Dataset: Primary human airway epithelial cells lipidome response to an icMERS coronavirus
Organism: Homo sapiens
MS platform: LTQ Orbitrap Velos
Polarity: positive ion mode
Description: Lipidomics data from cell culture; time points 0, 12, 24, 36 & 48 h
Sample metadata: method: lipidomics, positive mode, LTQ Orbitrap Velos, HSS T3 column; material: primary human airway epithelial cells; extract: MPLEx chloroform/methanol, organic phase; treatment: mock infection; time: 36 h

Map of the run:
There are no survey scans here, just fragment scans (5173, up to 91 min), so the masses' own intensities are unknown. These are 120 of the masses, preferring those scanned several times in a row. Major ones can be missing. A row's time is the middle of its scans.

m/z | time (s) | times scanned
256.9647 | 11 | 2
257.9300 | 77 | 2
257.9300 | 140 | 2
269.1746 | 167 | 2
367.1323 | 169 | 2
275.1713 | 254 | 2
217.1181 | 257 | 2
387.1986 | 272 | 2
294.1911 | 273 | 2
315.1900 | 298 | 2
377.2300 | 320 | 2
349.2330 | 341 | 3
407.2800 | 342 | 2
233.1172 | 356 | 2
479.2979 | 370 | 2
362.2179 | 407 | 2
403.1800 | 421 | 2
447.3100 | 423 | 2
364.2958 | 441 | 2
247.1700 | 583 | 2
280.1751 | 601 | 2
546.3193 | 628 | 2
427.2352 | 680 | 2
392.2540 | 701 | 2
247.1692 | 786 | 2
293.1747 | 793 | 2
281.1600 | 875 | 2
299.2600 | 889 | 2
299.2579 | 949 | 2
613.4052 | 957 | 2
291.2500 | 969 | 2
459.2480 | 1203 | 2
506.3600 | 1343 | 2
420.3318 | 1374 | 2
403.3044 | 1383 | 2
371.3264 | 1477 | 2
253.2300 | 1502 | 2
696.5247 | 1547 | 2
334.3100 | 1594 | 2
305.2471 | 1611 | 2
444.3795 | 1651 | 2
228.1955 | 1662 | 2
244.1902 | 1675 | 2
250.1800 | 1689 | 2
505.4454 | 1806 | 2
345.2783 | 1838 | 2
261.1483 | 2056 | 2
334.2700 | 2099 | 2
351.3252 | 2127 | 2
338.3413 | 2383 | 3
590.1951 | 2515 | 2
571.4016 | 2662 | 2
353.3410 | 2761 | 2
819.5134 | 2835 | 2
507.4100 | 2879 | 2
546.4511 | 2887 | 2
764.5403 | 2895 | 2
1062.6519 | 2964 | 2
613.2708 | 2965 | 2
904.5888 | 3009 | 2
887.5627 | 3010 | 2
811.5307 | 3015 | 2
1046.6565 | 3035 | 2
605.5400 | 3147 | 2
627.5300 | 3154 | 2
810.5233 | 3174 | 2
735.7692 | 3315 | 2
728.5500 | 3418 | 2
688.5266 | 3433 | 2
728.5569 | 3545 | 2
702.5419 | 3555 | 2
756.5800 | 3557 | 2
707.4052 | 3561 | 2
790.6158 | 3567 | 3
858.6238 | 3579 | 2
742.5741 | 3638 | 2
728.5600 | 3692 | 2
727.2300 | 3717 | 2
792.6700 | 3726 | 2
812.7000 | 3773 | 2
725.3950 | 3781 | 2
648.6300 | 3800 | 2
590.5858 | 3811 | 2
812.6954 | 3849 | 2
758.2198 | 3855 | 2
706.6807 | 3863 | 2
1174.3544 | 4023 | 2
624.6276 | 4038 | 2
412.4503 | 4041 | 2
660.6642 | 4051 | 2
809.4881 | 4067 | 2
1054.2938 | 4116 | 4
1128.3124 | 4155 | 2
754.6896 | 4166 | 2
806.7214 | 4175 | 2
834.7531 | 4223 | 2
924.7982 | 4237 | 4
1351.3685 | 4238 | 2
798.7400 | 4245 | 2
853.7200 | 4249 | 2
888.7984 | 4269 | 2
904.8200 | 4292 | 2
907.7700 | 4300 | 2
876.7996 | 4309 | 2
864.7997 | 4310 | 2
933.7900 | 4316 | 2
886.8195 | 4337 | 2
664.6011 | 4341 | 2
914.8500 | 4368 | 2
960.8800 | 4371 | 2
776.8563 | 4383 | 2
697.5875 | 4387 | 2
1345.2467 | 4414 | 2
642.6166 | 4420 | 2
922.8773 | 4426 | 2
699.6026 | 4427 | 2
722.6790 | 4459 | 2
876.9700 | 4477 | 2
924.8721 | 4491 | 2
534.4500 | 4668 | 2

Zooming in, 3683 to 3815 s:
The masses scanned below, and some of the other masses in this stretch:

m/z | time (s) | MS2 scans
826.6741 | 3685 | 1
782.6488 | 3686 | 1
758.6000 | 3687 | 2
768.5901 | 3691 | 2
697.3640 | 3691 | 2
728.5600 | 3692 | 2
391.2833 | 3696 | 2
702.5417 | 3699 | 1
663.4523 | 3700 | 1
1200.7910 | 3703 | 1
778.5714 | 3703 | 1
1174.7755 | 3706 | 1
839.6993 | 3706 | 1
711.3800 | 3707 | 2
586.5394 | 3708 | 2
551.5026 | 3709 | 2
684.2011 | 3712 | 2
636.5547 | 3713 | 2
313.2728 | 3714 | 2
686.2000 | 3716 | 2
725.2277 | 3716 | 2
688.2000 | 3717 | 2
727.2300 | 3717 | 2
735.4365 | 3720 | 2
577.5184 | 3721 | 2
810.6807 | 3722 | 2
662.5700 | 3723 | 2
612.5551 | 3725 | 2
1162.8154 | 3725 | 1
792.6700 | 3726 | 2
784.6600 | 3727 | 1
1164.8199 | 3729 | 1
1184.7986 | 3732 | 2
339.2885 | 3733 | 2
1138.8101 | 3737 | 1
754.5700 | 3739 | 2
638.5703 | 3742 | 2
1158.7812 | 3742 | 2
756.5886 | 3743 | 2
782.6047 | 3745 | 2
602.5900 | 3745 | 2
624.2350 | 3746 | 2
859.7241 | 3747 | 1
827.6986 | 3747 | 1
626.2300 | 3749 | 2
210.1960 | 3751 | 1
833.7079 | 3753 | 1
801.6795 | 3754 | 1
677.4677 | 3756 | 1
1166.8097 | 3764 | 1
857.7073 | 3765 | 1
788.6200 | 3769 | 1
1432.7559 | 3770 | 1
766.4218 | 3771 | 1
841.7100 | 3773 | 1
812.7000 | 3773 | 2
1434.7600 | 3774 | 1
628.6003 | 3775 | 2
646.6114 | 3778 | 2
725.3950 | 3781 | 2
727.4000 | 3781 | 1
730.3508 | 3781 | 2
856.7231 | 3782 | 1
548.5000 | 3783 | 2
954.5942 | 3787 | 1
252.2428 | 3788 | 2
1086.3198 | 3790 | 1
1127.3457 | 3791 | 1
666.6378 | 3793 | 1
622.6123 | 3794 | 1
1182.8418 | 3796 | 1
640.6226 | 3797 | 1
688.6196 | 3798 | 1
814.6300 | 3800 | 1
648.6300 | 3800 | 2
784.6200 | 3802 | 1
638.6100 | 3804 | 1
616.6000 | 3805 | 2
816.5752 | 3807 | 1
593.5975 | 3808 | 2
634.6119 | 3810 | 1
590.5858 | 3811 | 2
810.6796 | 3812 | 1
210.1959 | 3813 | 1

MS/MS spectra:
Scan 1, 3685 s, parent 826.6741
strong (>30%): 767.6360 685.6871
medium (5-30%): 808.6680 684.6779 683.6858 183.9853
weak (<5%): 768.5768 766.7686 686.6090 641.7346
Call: A weak lead: HexCer 42:1;O4, C48H93NO10, [M+H-H2O]+.
Fragment ions:
- 684.6779 C47H88O2+•
- 685.6871 C47H89O2+
- 767.6360 C46H87O8+
- 808.6680 C48H90NO8+

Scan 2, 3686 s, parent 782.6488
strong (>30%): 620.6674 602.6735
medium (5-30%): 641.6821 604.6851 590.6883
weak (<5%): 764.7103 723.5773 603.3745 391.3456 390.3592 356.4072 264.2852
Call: Likely formula C46H87NO8 ([M+H]+, ion C46H88NO8+). This scan alone may not settle the call.
Fragment ions:
- 620.6674 C42H86NO+

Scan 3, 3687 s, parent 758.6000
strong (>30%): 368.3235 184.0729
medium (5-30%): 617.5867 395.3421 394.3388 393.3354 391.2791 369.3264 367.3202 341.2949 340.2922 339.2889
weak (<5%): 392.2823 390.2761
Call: Ion formula probably C43H85NO7P+. This scan alone may not settle the call.
Fragment ions:
- 184.0729 C5H15NO4P+
- 339.2889 C21H39O3+
- 367.3202 C23H43O3+
- 393.3354 C25H45O3+
- 617.5867 C41H77O3+

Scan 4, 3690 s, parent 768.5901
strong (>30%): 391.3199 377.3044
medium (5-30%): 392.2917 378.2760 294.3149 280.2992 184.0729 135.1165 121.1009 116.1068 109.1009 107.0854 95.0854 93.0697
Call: Ion formula C44H83NO7P+; adduct and structure open.
Fragment ions:
- 93.0697 C7H9+
- 95.0854 C7H11+
- 107.0854 C8H11+
- 109.1009 C8H13+
- 116.1068 C6H14NO+
- 121.1009 C9H13+
- 135.1165 C10H15+
- 184.0729 C5H15NO4P+
- 280.2992 C19H38N+
- 294.3149 C20H40N+
- 377.3044 C24H41O3+
- 378.2760 C19H41NO4P+
- 391.3199 C25H43O3+
- 392.2917 C20H43NO4P+

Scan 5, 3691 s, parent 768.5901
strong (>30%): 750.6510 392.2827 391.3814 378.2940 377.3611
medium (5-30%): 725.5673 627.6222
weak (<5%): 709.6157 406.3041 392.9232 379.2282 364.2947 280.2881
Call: Ion formula C44H83NO7P+; adduct and structure open. This scan alone may not settle the call.

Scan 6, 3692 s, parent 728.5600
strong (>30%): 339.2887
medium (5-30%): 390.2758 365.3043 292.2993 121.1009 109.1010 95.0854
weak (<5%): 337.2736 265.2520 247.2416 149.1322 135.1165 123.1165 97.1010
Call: Ion formula probably C41H79NO7P+. Likely class: Glycerophospholipids.
Fragment ions:
- 95.0854 C7H11+
- 97.1010 C7H13+
- 109.1010 C8H13+
- 121.1009 C9H13+
- 135.1165 C10H15+
- 265.2520 C18H33O+
- 292.2993 C20H38N+
- 339.2887 C21H39O3+
- 365.3043 C23H41O3+
- 390.2758 C20H41NO4P+

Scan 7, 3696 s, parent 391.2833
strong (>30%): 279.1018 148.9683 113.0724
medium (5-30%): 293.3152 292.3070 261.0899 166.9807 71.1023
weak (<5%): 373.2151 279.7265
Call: Ion formula probably C24H39O4+. This scan alone may not settle the call. Some main peaks are unassigned, so the spectrum may be mixed.

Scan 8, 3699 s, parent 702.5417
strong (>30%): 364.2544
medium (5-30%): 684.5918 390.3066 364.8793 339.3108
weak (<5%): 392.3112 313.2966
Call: Ion formula probably C39H77NO7P+.

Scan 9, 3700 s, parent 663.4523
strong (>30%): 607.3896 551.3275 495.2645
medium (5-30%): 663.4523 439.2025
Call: [M+H]+ of C42H63O4P, probably Tris(2,4-di-tert-butylphenyl)phosphate, CC(C)(C)c1ccc(OP(=O)(Oc2ccc(C(C)(C)C)cc2C(C)(C)C)Oc2ccc(C(C)(C)C)cc2C(C)(C)C)c(C(C)(C)C)c1. Likely class: Organic phosphoric acids and derivatives.
Fragment ions:
- 439.2025 C26H32O4P+
- 495.2645 C30H40O4P+
- 551.3275 C34H48O4P+
- 607.3896 C38H56O4P+
- 663.4523 C42H64O4P+ (precursor)
Ranked candidates for C42H63O4P [M+H]+:
- 0.80 Tris(2,4-di-tert-butylphenyl)phosphate, CC(C)(C)c1ccc(OP(=O)(Oc2ccc(C(C)(C)C)cc2C(C)(C)C)Oc2ccc(C(C)(C)C)cc2C(C)(C)C)c(C(C)(C)C)c1
- 0.04 tris(3,5-ditert-butylphenyl) phosphate, CC(C)(C)c1cc(OP(=O)(Oc2cc(C(C)(C)C)cc(C(C)(C)C)c2)Oc2cc(C(C)(C)C)cc(C(C)(C)C)c2)cc(C(C)(C)C)c1
- 0.16 none of these

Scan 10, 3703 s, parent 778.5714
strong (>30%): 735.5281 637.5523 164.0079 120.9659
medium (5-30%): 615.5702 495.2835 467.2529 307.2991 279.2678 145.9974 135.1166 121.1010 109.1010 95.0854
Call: Likely formula C43H82NO7P ([M+Na]+, ion C43H82NNaO7P+).
Fragment ions:
- 95.0854 C7H11+
- 109.1010 C8H13+
- 121.1010 C9H13+
- 135.1166 C10H15+
- 145.9974 C2H6NNaO3P+
- 164.0079 C2H8NNaO4P+
- 279.2678 C19H35O+
- 307.2991 C21H39O+
- 467.2529 C23H41NaO6P+
- 495.2835 C25H45NaO6P+
- 735.5281 C41H77NaO7P+

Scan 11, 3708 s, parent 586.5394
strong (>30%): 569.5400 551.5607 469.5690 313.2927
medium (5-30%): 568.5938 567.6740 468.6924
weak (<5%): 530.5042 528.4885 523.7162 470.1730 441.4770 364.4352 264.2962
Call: Ion formula probably C35H72NO5+. This scan alone may not settle the call. Some main peaks are unassigned, so the spectrum may be mixed.

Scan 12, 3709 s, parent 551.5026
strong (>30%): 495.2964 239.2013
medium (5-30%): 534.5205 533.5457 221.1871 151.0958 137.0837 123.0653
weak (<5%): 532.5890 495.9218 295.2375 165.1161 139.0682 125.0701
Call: Ion formula C35H67O4+; adduct and structure open. Likely class: Glycerolipids. This scan alone may not settle the call.
Fragment ions:
- 123.0653 C4H11O4+
- 151.0958 C6H15O4+
- 239.2013 C15H27O2+

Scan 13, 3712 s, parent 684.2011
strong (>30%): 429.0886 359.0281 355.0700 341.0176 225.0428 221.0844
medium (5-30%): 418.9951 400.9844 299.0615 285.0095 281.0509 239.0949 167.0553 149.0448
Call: Reads as siloxane background ion.

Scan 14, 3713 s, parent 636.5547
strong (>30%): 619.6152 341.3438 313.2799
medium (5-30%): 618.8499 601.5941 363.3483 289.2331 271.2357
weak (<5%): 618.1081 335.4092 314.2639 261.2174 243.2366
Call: Ion formula probably C39H74NO5+. This scan alone may not settle the call. Some main peaks are unassigned, so the spectrum may be mixed.

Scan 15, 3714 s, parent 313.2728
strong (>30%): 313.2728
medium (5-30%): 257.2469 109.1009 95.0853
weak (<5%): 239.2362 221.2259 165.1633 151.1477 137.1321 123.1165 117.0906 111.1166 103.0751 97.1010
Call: Ion formula C19H37O3+; adduct and structure open. Likely class: Glycerolipids.
Fragment ions:
- 95.0853 C7H11+
- 97.1010 C7H13+
- 103.0751 C5H11O2+
- 109.1009 C8H13+
- 111.1166 C8H15+
- 117.0906 C6H13O2+
- 123.1165 C9H15+
- 137.1321 C10H17+
- 151.1477 C11H19+
- 165.1633 C12H21+
- 221.2259 C16H29+
- 239.2362 C16H31O+
- 257.2469 C16H33O2+
- 313.2728 C19H37O3+ (precursor)

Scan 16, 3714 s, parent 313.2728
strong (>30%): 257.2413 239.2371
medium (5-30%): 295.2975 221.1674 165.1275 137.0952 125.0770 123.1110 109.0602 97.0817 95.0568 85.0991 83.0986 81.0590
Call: Ion formula probably C19H37O3+. Some main peaks are unassigned, so the spectrum may be mixed.

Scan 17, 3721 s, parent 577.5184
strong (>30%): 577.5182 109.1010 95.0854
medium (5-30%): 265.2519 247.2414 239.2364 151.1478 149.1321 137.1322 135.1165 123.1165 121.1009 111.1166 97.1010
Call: Ion formula C37H69O4+; adduct and structure open. Likely class: Glycerolipids.
Fragment ions:
- 95.0854 C7H11+
- 97.1010 C7H13+
- 109.1010 C8H13+
- 111.1166 C8H15+
- 121.1009 C9H13+
- 123.1165 C9H15+
- 135.1165 C10H15+
- 137.1322 C10H17+
- 149.1321 C11H17+
- 151.1478 C11H19+
- 239.2364 C16H31O+
- 247.2414 C18H31+
- 265.2519 C18H33O+
- 577.5182 C37H69O4+ (precursor)

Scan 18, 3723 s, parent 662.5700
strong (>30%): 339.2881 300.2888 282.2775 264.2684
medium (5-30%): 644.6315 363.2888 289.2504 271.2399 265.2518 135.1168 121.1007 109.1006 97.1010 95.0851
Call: Ion formula C41H76NO5+; adduct and structure open. Likely class: Glycerolipids.
Fragment ions:
- 95.0851 C7H11+
- 97.1010 C7H13+
- 109.1006 C8H13+
- 121.1007 C9H13+
- 135.1168 C10H15+
- 264.2684 C18H34N+
- 265.2518 C18H33O+
- 282.2775 C18H36NO+
- 300.2888 C18H38NO2+
- 339.2881 C21H39O3+
- 363.2888 C23H39O3+

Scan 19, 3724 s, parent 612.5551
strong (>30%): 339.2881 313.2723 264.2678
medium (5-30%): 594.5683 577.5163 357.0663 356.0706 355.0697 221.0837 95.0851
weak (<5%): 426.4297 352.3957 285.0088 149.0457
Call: Ion formula C37H74NO5+; adduct and structure open.
Fragment ions:
- 95.0851 C7H11+
- 264.2678 C18H34N+
- 313.2723 C19H37O3+
- 339.2881 C21H39O3+
- 426.4297 C27H56NO2+
- 577.5163 C37H69O4+

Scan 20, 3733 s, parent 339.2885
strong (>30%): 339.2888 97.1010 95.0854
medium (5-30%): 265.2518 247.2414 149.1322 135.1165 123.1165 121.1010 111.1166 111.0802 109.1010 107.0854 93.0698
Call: Ion formula C21H39O3+; adduct and structure open.
Fragment ions:
- 93.0698 C7H9+
- 95.0854 C7H11+
- 97.1010 C7H13+
- 107.0854 C8H11+
- 109.1010 C8H13+
- 111.0802 C7H11O+
- 111.1166 C8H15+
- 121.1010 C9H13+
- 123.1165 C9H15+
- 135.1165 C10H15+
- 149.1322 C11H17+
- 247.2414 C18H31+
- 265.2518 C18H33O+
- 339.2888 C21H39O3+ (precursor)

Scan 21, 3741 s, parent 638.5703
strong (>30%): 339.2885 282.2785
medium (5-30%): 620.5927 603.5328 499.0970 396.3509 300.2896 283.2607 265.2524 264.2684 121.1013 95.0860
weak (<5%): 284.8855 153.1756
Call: Ion formula C39H76NO5+; adduct and structure open. Likely class: Glycerolipids.
Fragment ions:
- 95.0860 C7H11+
- 121.1013 C9H13+
- 264.2684 C18H34N+
- 265.2524 C18H33O+
- 282.2785 C18H36NO+
- 300.2896 C18H38NO2+
- 339.2885 C21H39O3+
- 603.5328 C39H71O4+

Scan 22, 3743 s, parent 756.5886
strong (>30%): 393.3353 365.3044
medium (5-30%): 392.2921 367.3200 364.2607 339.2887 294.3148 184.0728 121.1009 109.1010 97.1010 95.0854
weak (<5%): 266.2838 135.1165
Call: Ion formula C43H83NO7P+; adduct and structure open. Likely class: Glycerophospholipids.
Fragment ions:
- 95.0854 C7H11+
- 97.1010 C7H13+
- 109.1010 C8H13+
- 121.1009 C9H13+
- 135.1165 C10H15+
- 184.0728 C5H15NO4P+
- 266.2838 C18H36N+
- 294.3148 C20H40N+
- 339.2887 C21H39O3+
- 364.2607 C18H39NO4P+
- 365.3044 C23H41O3+
- 367.3200 C23H43O3+
- 393.3353 C25H45O3+

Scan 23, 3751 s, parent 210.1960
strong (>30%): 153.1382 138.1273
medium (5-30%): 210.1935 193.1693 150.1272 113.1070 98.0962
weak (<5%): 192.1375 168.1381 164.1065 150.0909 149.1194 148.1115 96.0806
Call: Likely formula C12H23N3 ([M+H]+, ion C12H24N3+).
Fragment ions:
- 98.0962 C6H12N+
- 113.1070 C6H13N2+
- 138.1273 C9H16N+
- 150.1272 C10H16N+
- 153.1382 C9H17N2+
- 193.1693 C12H21N2+
- 210.1935 C12H24N3+ (precursor)

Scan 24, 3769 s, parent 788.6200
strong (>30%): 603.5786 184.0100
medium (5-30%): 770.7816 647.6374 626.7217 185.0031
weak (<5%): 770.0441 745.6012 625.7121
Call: Ion formula probably C44H87NO8P+.

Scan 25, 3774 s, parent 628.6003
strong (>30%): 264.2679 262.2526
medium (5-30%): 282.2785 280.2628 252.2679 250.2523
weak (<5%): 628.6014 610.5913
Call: [M+H-H2O]+ of Cer 42:3;O2, C42H79NO3 (rule-based lipid annotation). Sum composition; the individual chains are not resolved.
Fragment ions:
- 250.2523 C17H32N+
- 252.2679 C17H34N+
- 262.2526 C18H32N+
- 264.2679 C18H34N+
- 280.2628 C18H34NO+
- 282.2785 C18H36NO+
- 628.6014 C42H78NO2+ (precursor)

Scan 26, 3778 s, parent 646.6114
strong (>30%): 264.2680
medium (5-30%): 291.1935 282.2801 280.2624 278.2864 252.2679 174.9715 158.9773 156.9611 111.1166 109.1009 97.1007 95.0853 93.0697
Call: Lipid: Cer 18:1;O2/24:2 (C42H79NO3, [M+H]+).
Fragment ions:
- 93.0697 C7H9+
- 95.0853 C7H11+
- 97.1007 C7H13+
- 109.1009 C8H13+
- 111.1166 C8H15+
- 252.2679 C17H34N+
- 264.2680 C18H34N+
- 280.2624 C18H34NO+
- 291.1935 C18H27O3+

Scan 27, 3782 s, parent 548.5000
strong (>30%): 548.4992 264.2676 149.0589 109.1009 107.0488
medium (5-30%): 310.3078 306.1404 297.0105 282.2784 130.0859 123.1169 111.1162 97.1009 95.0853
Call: Lipid: Cer 18:1;O2/17:2 (C35H65NO3, [M+H]+).
Fragment ions:
- 95.0853 C7H11+
- 97.1009 C7H13+
- 107.0488 C7H7O+
- 109.1009 C8H13+
- 111.1162 C8H15+
- 123.1169 C9H15+
- 130.0859 C6H12NO2+
- 149.0589 C9H9O2+
- 264.2676 C18H34N+
- 282.2784 C18H36NO+
- 548.4992 C35H66NO3+ (precursor)

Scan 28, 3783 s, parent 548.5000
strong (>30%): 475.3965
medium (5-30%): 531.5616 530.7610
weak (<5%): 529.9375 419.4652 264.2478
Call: Ion formula probably C35H66NO3+. This scan alone may not settle the call. Some main peaks are unassigned, so the spectrum may be mixed.

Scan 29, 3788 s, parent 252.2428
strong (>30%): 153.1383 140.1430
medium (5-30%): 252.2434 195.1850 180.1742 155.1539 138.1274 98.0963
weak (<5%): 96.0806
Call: Likely formula C15H29N3 ([M+H]+, ion C15H30N3+).
Fragment ions:
- 98.0963 C6H12N+
- 138.1274 C9H16N+
- 140.1430 C9H18N+
- 153.1383 C9H17N2+
- 155.1539 C9H19N2+
- 180.1742 C12H22N+
- 195.1850 C12H23N2+
- 252.2434 C15H30N3+ (precursor)

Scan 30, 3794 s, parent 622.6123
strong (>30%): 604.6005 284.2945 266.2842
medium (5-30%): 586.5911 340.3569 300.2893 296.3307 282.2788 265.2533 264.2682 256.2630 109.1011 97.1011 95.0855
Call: Ion formula C40H80NO3+; adduct and structure open. Likely class: Sphingolipids.
Fragment ions:
- 95.0855 C7H11+
- 97.1011 C7H13+
- 109.1011 C8H13+
- 256.2630 C16H34NO+
- 264.2682 C18H34N+
- 265.2533 C18H33O+
- 266.2842 C18H36N+
- 282.2788 C18H36NO+
- 284.2945 C18H38NO+
- 296.3307 C20H42N+
- 300.2893 C18H38NO2+
- 340.3569 C22H46NO+
- 586.5911 C40H76NO+
- 604.6005 C40H78NO2+

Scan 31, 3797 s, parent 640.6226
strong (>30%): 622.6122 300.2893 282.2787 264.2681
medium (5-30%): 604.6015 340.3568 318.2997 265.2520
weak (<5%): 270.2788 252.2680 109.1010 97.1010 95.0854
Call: A weak lead: Cer 40:0;O3, C40H81NO4, [M+H]+.
Fragment ions:
- 95.0854 C7H11+
- 252.2680 C17H34N+
- 264.2681 C18H34N+
- 265.2520 C18H33O+
- 282.2787 C18H36NO+
- 300.2893 C18H38NO2+
- 318.2997 C18H40NO3+
- 340.3568 C22H46NO+
- 604.6015 C40H78NO2+
- 622.6122 C40H80NO3+

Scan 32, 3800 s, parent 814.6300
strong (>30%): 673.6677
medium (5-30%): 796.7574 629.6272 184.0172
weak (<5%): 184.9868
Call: Ion formula probably C46H89NO8P+.

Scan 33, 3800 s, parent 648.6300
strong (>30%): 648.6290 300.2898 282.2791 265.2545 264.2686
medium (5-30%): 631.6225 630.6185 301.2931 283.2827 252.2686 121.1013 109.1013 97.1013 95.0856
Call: Lipid: Cer 18:1;O2/24:1 (C42H81NO3, [M+H]+).
Fragment ions:
- 95.0856 C7H11+
- 97.1013 C7H13+
- 109.1013 C8H13+
- 121.1013 C9H13+
- 252.2686 C17H34N+
- 264.2686 C18H34N+
- 282.2791 C18H36NO+
- 300.2898 C18H38NO2+
- 630.6185 C42H80NO2+
- 648.6290 C42H82NO3+ (precursor)

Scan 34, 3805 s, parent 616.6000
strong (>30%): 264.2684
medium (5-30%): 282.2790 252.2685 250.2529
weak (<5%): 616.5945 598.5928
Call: Level 3: Cer 18:1;O2/23:1 | C41H79NO3 | [M+H-H2O]+. Double-bond positions are not determined.
Fragment ions:
- 250.2529 C17H32N+
- 252.2685 C17H34N+
- 264.2684 C18H34N+
- 282.2790 C18H36NO+
- 616.5945 C41H78NO2+ (precursor)

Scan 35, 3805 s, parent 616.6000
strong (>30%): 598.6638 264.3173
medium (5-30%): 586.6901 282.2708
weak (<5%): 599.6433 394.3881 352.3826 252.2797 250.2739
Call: Ion formula C41H78NO2+; adduct and structure open. This scan alone may not settle the call. Some main peaks are unassigned, so the spectrum may be mixed.

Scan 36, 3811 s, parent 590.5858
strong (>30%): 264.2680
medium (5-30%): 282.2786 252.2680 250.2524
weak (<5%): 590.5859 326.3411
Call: Level 3: Cer 18:1;O2/21:0 | C39H77NO3 | [M+H-H2O]+. Double-bond positions are not determined.
Fragment ions:
- 250.2524 C17H32N+
- 252.2680 C17H34N+
- 264.2680 C18H34N+
- 282.2786 C18H36NO+
- 590.5859 C39H76NO2+ (precursor)

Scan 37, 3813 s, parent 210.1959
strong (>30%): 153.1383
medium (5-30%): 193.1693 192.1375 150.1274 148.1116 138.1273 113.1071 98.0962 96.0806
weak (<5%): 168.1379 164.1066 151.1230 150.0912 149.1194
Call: Likely formula C12H23N3 ([M+H]+, ion C12H24N3+).
Fragment ions:
- 96.0806 C6H10N+
- 98.0962 C6H12N+
- 113.1071 C6H13N2+
- 138.1273 C9H16N+
- 150.1274 C10H16N+
- 153.1383 C9H17N2+
- 193.1693 C12H21N2+

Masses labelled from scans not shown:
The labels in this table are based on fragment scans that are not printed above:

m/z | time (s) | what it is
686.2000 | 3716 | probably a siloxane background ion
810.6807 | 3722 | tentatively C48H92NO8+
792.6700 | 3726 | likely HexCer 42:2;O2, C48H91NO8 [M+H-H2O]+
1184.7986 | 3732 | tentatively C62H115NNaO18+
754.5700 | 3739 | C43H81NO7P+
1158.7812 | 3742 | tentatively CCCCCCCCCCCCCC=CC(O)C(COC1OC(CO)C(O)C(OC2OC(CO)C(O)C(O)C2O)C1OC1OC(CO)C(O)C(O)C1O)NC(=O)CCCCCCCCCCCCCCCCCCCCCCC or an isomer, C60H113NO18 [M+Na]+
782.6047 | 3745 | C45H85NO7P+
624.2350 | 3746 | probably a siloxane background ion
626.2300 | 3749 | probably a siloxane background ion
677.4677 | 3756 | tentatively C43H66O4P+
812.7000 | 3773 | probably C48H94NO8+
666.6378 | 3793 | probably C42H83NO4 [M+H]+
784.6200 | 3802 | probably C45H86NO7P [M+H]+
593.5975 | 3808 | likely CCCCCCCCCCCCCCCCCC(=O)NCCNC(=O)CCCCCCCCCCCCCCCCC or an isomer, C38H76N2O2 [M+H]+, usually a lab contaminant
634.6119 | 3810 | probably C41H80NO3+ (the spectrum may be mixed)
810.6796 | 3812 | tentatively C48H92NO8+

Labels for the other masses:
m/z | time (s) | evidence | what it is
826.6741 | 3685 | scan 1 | tentatively HexCer 42:1;O4, C48H93NO10 [M+H-H2O]+
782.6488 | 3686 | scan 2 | probably C46H87NO8 [M+H]+
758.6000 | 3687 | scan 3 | tentatively C43H85NO7P+
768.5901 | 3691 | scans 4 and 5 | C44H83NO7P+
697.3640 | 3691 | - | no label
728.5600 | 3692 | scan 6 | tentatively C41H79NO7P+
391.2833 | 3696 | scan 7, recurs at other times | tentatively C24H39O4+ (the spectrum may be mixed) (perhaps background, or a peak's tail)
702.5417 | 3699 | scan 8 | tentatively C39H77NO7P+
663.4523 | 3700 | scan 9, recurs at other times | likely Tris(2,4-di-tert-butylphenyl)phosphate, C42H63O4P [M+H]+, usually a lab contaminant (perhaps background, or a peak's tail)
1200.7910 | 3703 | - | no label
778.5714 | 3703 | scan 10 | probably C43H82NO7P [M+Na]+
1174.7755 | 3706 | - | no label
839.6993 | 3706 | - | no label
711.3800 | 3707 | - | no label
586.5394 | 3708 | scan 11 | tentatively C35H72NO5+ (the spectrum may be mixed)
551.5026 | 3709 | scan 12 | probably C35H67O4+
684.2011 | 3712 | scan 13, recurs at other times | probably a siloxane background ion (perhaps background, or a peak's tail)
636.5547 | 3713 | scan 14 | tentatively C39H74NO5+ (the spectrum may be mixed)
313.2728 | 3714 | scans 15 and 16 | C19H37O3+
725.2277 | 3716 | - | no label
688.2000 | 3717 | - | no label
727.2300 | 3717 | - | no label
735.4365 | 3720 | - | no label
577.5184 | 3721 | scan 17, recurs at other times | C37H69O4+ (perhaps background, or a peak's tail)
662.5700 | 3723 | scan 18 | C41H76NO5+
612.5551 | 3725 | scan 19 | C37H74NO5+
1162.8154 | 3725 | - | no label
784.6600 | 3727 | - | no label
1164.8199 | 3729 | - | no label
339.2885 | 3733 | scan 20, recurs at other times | C21H39O3+ (perhaps background, or a peak's tail)
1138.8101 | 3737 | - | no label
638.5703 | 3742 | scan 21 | C39H76NO5+
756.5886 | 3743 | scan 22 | C43H83NO7P+
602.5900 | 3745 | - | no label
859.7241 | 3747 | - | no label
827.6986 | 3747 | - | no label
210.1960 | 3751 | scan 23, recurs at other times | probably C12H23N3 [M+H]+ (perhaps background, or a peak's tail)
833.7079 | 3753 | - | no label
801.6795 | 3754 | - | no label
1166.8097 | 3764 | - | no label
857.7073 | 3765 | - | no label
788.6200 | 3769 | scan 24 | tentatively C44H87NO8P+
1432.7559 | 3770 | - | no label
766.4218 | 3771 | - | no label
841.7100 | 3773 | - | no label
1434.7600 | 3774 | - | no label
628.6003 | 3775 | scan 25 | Cer 42:3;O2, C42H79NO3 [M+H-H2O]+
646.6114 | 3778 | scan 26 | Cer 18:1;O2/24:2, C42H79NO3 [M+H]+
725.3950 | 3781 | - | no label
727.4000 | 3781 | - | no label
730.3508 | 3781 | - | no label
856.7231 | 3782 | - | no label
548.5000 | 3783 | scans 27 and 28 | Cer 18:1;O2/17:2, C35H65NO3 [M+H]+
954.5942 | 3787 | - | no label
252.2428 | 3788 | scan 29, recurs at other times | probably C15H29N3 [M+H]+ (perhaps background, or a peak's tail)
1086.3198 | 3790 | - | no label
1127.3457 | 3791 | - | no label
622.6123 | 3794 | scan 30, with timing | probably [M+H-H2O]+ of the molecule that gives 640.6226 (tentatively Cer 40:0;O3)
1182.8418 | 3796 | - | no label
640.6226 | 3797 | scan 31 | tentatively Cer 40:0;O3, C40H81NO4 [M+H]+
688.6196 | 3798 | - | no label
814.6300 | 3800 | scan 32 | tentatively C46H89NO8P+
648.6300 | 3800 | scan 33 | Cer 18:1;O2/24:1, C42H81NO3 [M+H]+
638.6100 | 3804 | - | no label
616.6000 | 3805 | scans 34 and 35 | Cer 18:1;O2/23:1, C41H79NO3 [M+H-H2O]+
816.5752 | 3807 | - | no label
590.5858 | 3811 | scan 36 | Cer 18:1;O2/21:0, C39H77NO3 [M+H-H2O]+
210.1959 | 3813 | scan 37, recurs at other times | probably C12H23N3 [M+H]+ (perhaps background, or a peak's tail)

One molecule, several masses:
- At 3797 s, 2 masses probably come from one molecule, tentatively Cer 40:0;O3 (C40H81NO4): 640.6226 [M+H]+ and 622.6123 [M+H-H2O]+.